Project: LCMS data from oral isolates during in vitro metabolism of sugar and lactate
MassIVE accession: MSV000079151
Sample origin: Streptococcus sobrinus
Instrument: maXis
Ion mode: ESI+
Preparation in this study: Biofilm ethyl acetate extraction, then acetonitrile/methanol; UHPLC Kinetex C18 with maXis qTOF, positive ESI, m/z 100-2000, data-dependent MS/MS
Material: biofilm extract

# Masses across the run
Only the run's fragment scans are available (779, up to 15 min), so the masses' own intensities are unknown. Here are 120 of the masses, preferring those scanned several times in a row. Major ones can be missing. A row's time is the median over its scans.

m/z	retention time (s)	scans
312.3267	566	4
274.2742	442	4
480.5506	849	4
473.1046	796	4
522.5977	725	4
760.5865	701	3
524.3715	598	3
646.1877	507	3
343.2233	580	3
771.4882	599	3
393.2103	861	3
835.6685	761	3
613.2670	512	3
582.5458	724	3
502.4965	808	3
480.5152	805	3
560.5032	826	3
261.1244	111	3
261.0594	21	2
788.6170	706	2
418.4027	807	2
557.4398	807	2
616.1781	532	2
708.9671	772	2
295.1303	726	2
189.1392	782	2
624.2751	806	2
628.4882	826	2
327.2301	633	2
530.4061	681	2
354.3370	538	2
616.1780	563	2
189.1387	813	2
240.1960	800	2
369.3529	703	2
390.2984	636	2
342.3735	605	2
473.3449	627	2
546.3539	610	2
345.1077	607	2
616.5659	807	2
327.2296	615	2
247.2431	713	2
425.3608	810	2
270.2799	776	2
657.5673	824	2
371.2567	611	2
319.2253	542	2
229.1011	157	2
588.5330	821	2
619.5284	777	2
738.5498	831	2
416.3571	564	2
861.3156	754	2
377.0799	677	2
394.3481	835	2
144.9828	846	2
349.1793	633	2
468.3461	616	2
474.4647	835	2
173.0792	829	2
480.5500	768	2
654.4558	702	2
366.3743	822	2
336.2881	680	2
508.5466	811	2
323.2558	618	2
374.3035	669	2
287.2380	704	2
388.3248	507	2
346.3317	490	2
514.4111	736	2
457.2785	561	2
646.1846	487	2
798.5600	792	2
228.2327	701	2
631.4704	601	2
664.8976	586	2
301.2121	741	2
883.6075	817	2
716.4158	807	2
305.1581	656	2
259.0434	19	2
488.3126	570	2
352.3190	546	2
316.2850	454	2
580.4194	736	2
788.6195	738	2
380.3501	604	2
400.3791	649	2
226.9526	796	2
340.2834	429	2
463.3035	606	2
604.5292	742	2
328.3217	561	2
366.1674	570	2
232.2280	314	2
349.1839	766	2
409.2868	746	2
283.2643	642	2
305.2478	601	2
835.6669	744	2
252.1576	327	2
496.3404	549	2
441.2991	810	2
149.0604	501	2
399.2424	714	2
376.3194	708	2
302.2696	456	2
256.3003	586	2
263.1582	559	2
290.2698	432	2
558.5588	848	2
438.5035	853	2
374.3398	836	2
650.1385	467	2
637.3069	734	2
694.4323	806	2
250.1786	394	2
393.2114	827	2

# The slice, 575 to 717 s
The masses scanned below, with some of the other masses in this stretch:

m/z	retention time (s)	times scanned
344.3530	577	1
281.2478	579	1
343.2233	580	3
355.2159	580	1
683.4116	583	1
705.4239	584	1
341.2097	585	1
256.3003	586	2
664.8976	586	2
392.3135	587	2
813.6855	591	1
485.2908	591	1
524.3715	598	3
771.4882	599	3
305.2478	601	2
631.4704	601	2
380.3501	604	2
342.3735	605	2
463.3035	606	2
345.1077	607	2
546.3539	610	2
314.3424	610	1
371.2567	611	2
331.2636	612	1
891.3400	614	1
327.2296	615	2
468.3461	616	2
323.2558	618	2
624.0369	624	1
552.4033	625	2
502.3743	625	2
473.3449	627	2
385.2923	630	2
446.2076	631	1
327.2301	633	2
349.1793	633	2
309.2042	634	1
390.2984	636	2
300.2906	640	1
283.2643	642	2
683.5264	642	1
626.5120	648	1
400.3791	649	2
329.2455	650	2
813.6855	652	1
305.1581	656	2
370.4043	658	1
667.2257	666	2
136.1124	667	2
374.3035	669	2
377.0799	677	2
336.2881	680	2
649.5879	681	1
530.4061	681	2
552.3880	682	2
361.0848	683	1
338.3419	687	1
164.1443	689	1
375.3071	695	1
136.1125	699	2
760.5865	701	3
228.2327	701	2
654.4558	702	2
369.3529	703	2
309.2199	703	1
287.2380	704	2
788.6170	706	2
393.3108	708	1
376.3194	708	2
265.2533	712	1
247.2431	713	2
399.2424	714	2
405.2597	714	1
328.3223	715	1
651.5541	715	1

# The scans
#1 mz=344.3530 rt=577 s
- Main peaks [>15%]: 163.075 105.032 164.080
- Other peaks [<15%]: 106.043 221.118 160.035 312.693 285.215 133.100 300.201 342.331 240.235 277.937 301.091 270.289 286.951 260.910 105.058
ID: Formula candidates: C21H46NO2+, score 0.30.

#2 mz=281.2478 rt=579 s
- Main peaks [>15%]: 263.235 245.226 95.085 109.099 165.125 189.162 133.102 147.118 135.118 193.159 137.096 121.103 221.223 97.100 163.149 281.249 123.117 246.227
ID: Composition C18H33O2+; not identified further. A better scan would help confirm this. Estimated probability 0.97.
Peak formulas, by exact mass:
281.249 precursor
263.235 C18H31O+ (loss of H2O)
245.226 C18H29+ (loss of 2 H2O)
193.159 C13H21O+ (loss of C5H12O)
165.125 C11H17O+ (loss of C7H16O)
163.149 C12H19+ (loss of C6H14O2)
147.118 C11H15+
137.096 C9H13O+ (loss of C9H20O)
135.118 C10H15+ (loss of C8H18O2)
133.102 C10H13+
123.117 C9H15+ (loss of C9H18O2)
109.099 C8H13+ (loss of C10H20O2)
97.100 C7H13+ (loss of C11H20O2)
95.085 C7H11+ (loss of C11H22O2)

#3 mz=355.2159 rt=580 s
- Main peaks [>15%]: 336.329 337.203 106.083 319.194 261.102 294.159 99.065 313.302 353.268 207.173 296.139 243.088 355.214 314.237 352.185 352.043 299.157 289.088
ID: Neutral losses: H2O to 337.203, 2 H2O to 319.194, C3H9N to 296.139. Fragments with one fitting formula: 99.065 C3H7N4+.

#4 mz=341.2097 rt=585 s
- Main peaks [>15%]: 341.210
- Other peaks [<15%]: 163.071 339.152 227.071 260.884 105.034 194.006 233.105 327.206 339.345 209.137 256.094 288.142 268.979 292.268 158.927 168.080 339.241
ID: Ion formula probably C22H29O3+. A better scan would help confirm this.

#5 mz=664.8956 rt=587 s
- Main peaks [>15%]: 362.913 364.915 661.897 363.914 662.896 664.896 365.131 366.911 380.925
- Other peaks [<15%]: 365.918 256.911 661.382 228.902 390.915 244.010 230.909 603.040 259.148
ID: Likely inorganic or metal-containing ion. Estimated probability 0.80.

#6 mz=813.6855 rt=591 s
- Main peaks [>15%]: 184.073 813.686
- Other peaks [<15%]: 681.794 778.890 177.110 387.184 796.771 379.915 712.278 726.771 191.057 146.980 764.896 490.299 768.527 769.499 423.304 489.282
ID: Ion formula probably C47H94N2O6P+.

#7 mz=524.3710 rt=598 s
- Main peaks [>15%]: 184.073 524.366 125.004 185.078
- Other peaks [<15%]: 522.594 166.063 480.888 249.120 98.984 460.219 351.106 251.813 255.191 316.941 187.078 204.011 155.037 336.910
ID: Ion formula probably C26H55NO7P+. Estimated probability 0.66.
Peak formulas, by exact mass:
524.366 precursor
184.073 C5H15NO4P+
98.984 H4O4P+

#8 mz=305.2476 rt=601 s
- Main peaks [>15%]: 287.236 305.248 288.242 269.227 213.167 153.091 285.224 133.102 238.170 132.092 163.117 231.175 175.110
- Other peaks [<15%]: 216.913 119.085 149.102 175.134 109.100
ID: Composition C20H33O2+; not identified further. Estimated probability 0.99.
Peak formulas, by exact mass:
305.248 precursor
287.236 C20H31O+ (loss of H2O)
269.227 C20H29+ (loss of 2 H2O)
231.175 C16H23O+ (loss of C4H10O)
175.110 C12H15O+ (loss of C8H18O)
153.091 C9H13O2+ (loss of C11H20)
133.102 C10H13+ (loss of C10H20O2)
119.085 C9H11+ (loss of C11H22O2)
109.100 C8H13+ (loss of C12H20O2)

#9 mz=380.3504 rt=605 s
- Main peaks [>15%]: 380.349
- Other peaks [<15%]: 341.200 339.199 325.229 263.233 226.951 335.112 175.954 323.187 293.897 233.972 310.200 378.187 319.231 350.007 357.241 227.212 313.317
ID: Ion formula probably C22H47NNaO2+. This ion alone may not settle the call.

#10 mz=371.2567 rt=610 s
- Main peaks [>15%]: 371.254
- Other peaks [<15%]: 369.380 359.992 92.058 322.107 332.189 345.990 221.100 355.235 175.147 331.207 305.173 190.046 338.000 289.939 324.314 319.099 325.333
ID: Ion formula probably C22H36NaO3+. This ion alone may not settle the call.

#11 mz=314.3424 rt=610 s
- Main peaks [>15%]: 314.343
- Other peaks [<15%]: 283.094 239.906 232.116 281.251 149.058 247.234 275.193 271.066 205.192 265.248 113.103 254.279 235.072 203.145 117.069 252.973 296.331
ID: Ion formula probably C20H44NO+. A better scan would help confirm this.

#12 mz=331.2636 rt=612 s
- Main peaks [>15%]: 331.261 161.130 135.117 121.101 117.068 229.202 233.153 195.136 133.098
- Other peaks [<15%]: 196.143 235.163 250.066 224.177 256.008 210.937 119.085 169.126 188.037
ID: Composition C22H35O2+; not identified further.

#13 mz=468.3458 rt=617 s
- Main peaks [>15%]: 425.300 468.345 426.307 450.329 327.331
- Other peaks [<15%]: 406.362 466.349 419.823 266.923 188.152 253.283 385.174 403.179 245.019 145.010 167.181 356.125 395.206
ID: Likely the lipid LPE O-18:0 (C23H50NO6P, [M+H]+). A better scan would help confirm this. Estimated probability 0.72.
Peak formulas, by exact mass:
468.345 precursor
450.329 C23H49NO5P+ (loss of H2O)
425.300 C21H46O6P+ (loss of C2H5N)
167.181 C12H23+

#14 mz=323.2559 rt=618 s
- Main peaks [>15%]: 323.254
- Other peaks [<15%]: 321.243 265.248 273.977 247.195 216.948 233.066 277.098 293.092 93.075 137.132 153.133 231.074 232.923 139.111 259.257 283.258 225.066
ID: Ion formula probably C20H35O3+. A better scan would help confirm this.

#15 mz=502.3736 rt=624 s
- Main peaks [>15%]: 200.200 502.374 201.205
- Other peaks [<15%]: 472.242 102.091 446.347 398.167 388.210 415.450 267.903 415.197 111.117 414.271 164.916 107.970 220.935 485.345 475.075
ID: Fragments with one fitting formula: 111.117 C8H15+. Formula candidates: C27H52NO7+, score 0.17.

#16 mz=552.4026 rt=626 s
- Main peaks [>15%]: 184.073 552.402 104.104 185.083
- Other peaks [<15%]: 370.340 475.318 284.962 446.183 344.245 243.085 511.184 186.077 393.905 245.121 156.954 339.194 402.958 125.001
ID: Likely formula C28H58NO7P ([M+H]+, ion C28H59NO7P+). Estimated probability 0.78. Likely class: Glycerophospholipids.
Peak formulas, by exact mass:
552.402 precursor
475.318 C25H48O6P+
339.194 C15H32O6P+
156.954 CH2O7P+
125.001 C2H6O4P+

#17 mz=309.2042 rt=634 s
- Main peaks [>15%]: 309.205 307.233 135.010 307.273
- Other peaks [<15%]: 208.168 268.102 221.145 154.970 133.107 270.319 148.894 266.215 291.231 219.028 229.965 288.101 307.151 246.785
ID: Ion formula probably C16H30NaO4+. A better scan would help confirm this. Some main peaks are unassigned, so the spectrum may be mixed.

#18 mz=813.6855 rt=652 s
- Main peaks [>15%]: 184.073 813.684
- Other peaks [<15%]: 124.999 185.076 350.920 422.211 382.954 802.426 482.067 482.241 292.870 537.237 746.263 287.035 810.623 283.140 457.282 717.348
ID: Fragments are those of a sphingomyelin. Mass fits SM 42:2;O2, C47H93N2O6P, as [M+H]+. Sum composition; the individual chains are not resolved.

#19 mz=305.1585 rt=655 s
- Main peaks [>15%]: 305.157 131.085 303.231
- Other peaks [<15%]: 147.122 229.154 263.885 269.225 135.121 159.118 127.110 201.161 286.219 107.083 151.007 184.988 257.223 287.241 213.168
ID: Ion formula probably C12H26NaO7+. The call may need more than this one scan. Some main peaks are unassigned, so the spectrum may be mixed.

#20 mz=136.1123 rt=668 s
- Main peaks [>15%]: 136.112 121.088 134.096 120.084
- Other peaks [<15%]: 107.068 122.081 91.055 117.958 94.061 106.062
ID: Composition C9H14N+; not identified further. A better scan would help confirm this.

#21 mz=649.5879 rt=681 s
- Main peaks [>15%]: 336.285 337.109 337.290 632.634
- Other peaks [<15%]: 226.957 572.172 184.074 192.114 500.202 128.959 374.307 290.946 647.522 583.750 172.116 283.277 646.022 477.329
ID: Composition C38H78N2NaO4+; not identified further. This ion alone may not settle the call.

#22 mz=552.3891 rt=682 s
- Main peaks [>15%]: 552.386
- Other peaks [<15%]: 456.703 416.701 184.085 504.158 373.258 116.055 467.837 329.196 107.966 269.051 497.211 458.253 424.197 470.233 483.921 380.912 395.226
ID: Ion formula probably C29H55NNaO7+. This ion alone may not settle the call.

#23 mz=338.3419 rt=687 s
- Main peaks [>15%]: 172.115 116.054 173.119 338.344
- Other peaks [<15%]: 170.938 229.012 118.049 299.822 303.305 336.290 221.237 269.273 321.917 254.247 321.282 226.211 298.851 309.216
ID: Neutral losses: H2O + NH3 to 303.305. Fragments with one fitting formula: 118.049 C4H8NO3+.

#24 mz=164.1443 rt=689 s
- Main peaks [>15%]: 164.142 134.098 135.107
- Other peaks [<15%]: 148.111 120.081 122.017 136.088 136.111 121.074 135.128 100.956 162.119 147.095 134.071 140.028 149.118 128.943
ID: Likely formula C11H17N ([M+H]+, ion C11H18N+).

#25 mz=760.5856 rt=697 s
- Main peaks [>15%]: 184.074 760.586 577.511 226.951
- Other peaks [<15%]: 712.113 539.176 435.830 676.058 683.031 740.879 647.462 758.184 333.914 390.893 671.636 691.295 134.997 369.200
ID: Fragments are those of a phosphatidylcholine. Mass fits PC 34:1, C42H82NO8P, as [M+H]+.
Peak formulas, by exact mass:
760.586 precursor
647.462 C35H68O8P+ (loss of C7H15N)

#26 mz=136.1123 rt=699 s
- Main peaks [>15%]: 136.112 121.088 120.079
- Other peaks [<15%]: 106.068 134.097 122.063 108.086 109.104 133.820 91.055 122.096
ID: Composition C9H14N+; not identified further. A better scan would help confirm this.

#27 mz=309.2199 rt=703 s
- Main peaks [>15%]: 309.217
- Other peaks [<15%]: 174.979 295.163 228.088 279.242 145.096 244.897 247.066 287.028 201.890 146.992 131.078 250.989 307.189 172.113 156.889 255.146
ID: Ion formula probably C20H30NaO+. This ion alone may not settle the call.

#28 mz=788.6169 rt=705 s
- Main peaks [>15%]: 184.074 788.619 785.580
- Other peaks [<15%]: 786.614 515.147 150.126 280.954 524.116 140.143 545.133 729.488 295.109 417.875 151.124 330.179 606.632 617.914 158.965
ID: Lipid: PC 36:1 (C44H86NO8P, [M+H]+).
Peak formulas, by exact mass:
788.619 precursor
150.126 C10H16N+
140.143 C9H18N+

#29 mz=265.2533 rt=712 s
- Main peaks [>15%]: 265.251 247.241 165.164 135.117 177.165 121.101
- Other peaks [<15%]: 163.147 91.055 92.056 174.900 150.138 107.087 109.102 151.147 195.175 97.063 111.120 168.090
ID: Composition C18H33O+; not identified further. Estimated probability 1.00.
Peak formulas, by exact mass:
265.251 precursor
247.241 C18H31+ (loss of H2O)
195.175 C13H23O+ (loss of C5H10)
177.165 C13H21+ (loss of C5H12O)
165.164 C12H21+ (loss of C6H12O)
163.147 C12H19+ (loss of C6H14O)
151.147 C11H19+ (loss of C7H14O)
135.117 C10H15+ (loss of C8H18O)
121.101 C9H13+ (loss of C9H20O)
109.102 C8H13+ (loss of C10H20O)
107.087 C8H11+ (loss of C10H22O)
91.055 C7H7+

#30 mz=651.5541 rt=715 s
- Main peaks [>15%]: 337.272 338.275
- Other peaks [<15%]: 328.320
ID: Composition C38H76NaO6+; not identified further. Estimated probability 0.95. Likely class: Fatty Acyls.

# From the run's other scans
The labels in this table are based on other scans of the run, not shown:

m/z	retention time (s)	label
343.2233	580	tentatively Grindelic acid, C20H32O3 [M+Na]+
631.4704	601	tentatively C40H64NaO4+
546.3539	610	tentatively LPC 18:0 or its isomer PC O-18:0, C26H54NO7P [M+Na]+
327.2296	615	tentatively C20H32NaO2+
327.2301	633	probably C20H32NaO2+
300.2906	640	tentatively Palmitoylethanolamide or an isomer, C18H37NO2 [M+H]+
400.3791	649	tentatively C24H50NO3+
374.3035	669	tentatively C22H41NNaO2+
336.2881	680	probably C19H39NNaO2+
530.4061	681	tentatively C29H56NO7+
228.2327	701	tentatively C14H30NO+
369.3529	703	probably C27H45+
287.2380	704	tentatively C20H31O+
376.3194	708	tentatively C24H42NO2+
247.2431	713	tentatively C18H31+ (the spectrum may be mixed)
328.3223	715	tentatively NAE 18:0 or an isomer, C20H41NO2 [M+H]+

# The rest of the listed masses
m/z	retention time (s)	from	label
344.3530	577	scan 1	unlabelled
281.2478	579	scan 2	probably C18H33O2+
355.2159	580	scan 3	unlabelled
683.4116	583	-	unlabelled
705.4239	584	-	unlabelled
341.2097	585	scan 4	tentatively C22H29O3+
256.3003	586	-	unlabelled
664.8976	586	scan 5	probably an inorganic or metal-containing ion
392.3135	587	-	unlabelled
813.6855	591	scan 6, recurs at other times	tentatively C47H94N2O6P+ (perhaps background, or a peak's tail)
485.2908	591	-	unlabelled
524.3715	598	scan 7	tentatively C26H55NO7P+
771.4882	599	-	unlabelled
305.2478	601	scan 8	C20H33O2+
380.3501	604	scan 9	tentatively C22H47NNaO2+
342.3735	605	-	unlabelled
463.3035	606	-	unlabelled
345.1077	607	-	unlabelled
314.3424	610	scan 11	tentatively C20H44NO+
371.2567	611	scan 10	tentatively C22H36NaO3+
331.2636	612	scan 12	probably C22H35O2+
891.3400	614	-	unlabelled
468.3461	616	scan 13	likely LPE O-18:0, C23H50NO6P [M+H]+
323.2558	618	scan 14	tentatively C20H35O3+
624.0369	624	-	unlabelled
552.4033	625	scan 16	probably C28H58NO7P [M+H]+
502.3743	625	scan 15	unlabelled
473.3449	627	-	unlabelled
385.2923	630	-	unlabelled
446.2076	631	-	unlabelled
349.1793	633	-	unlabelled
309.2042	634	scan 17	tentatively C16H30NaO4+ (the spectrum may be mixed)
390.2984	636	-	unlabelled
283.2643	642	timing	probably [M+H-NH3]+ of the molecule that gives 300.2906 (tentatively Palmitoylethanolamide or an isomer)
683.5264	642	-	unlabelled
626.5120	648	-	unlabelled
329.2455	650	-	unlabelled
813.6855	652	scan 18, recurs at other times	SM 42:2;O2, C47H93N2O6P [M+H]+ (perhaps background, or a peak's tail)
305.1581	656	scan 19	tentatively C12H26NaO7+ (the spectrum may be mixed)
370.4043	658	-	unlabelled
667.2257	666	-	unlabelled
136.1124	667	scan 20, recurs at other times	probably C9H14N+ (perhaps background, or a peak's tail)
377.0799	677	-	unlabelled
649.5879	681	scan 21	probably C38H78N2NaO4+
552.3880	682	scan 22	tentatively C29H55NNaO7+
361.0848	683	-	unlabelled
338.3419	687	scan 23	unlabelled
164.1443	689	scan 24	probably C11H17N [M+H]+
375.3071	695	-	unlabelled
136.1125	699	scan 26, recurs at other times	probably C9H14N+ (perhaps background, or a peak's tail)
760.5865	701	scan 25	PC 34:1, C42H82NO8P [M+H]+
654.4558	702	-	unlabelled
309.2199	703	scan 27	tentatively C20H30NaO+
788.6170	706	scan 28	PC 36:1, C44H86NO8P [M+H]+
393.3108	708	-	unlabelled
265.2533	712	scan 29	C18H33O+
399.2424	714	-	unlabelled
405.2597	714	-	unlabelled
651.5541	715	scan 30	C38H76NaO6+

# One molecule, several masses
- At 640 s, 2 masses probably come from one molecule, tentatively Palmitoylethanolamide or an isomer (C18H37NO2): 300.2906 [M+H]+ and 283.2643 [M+H-NH3]+.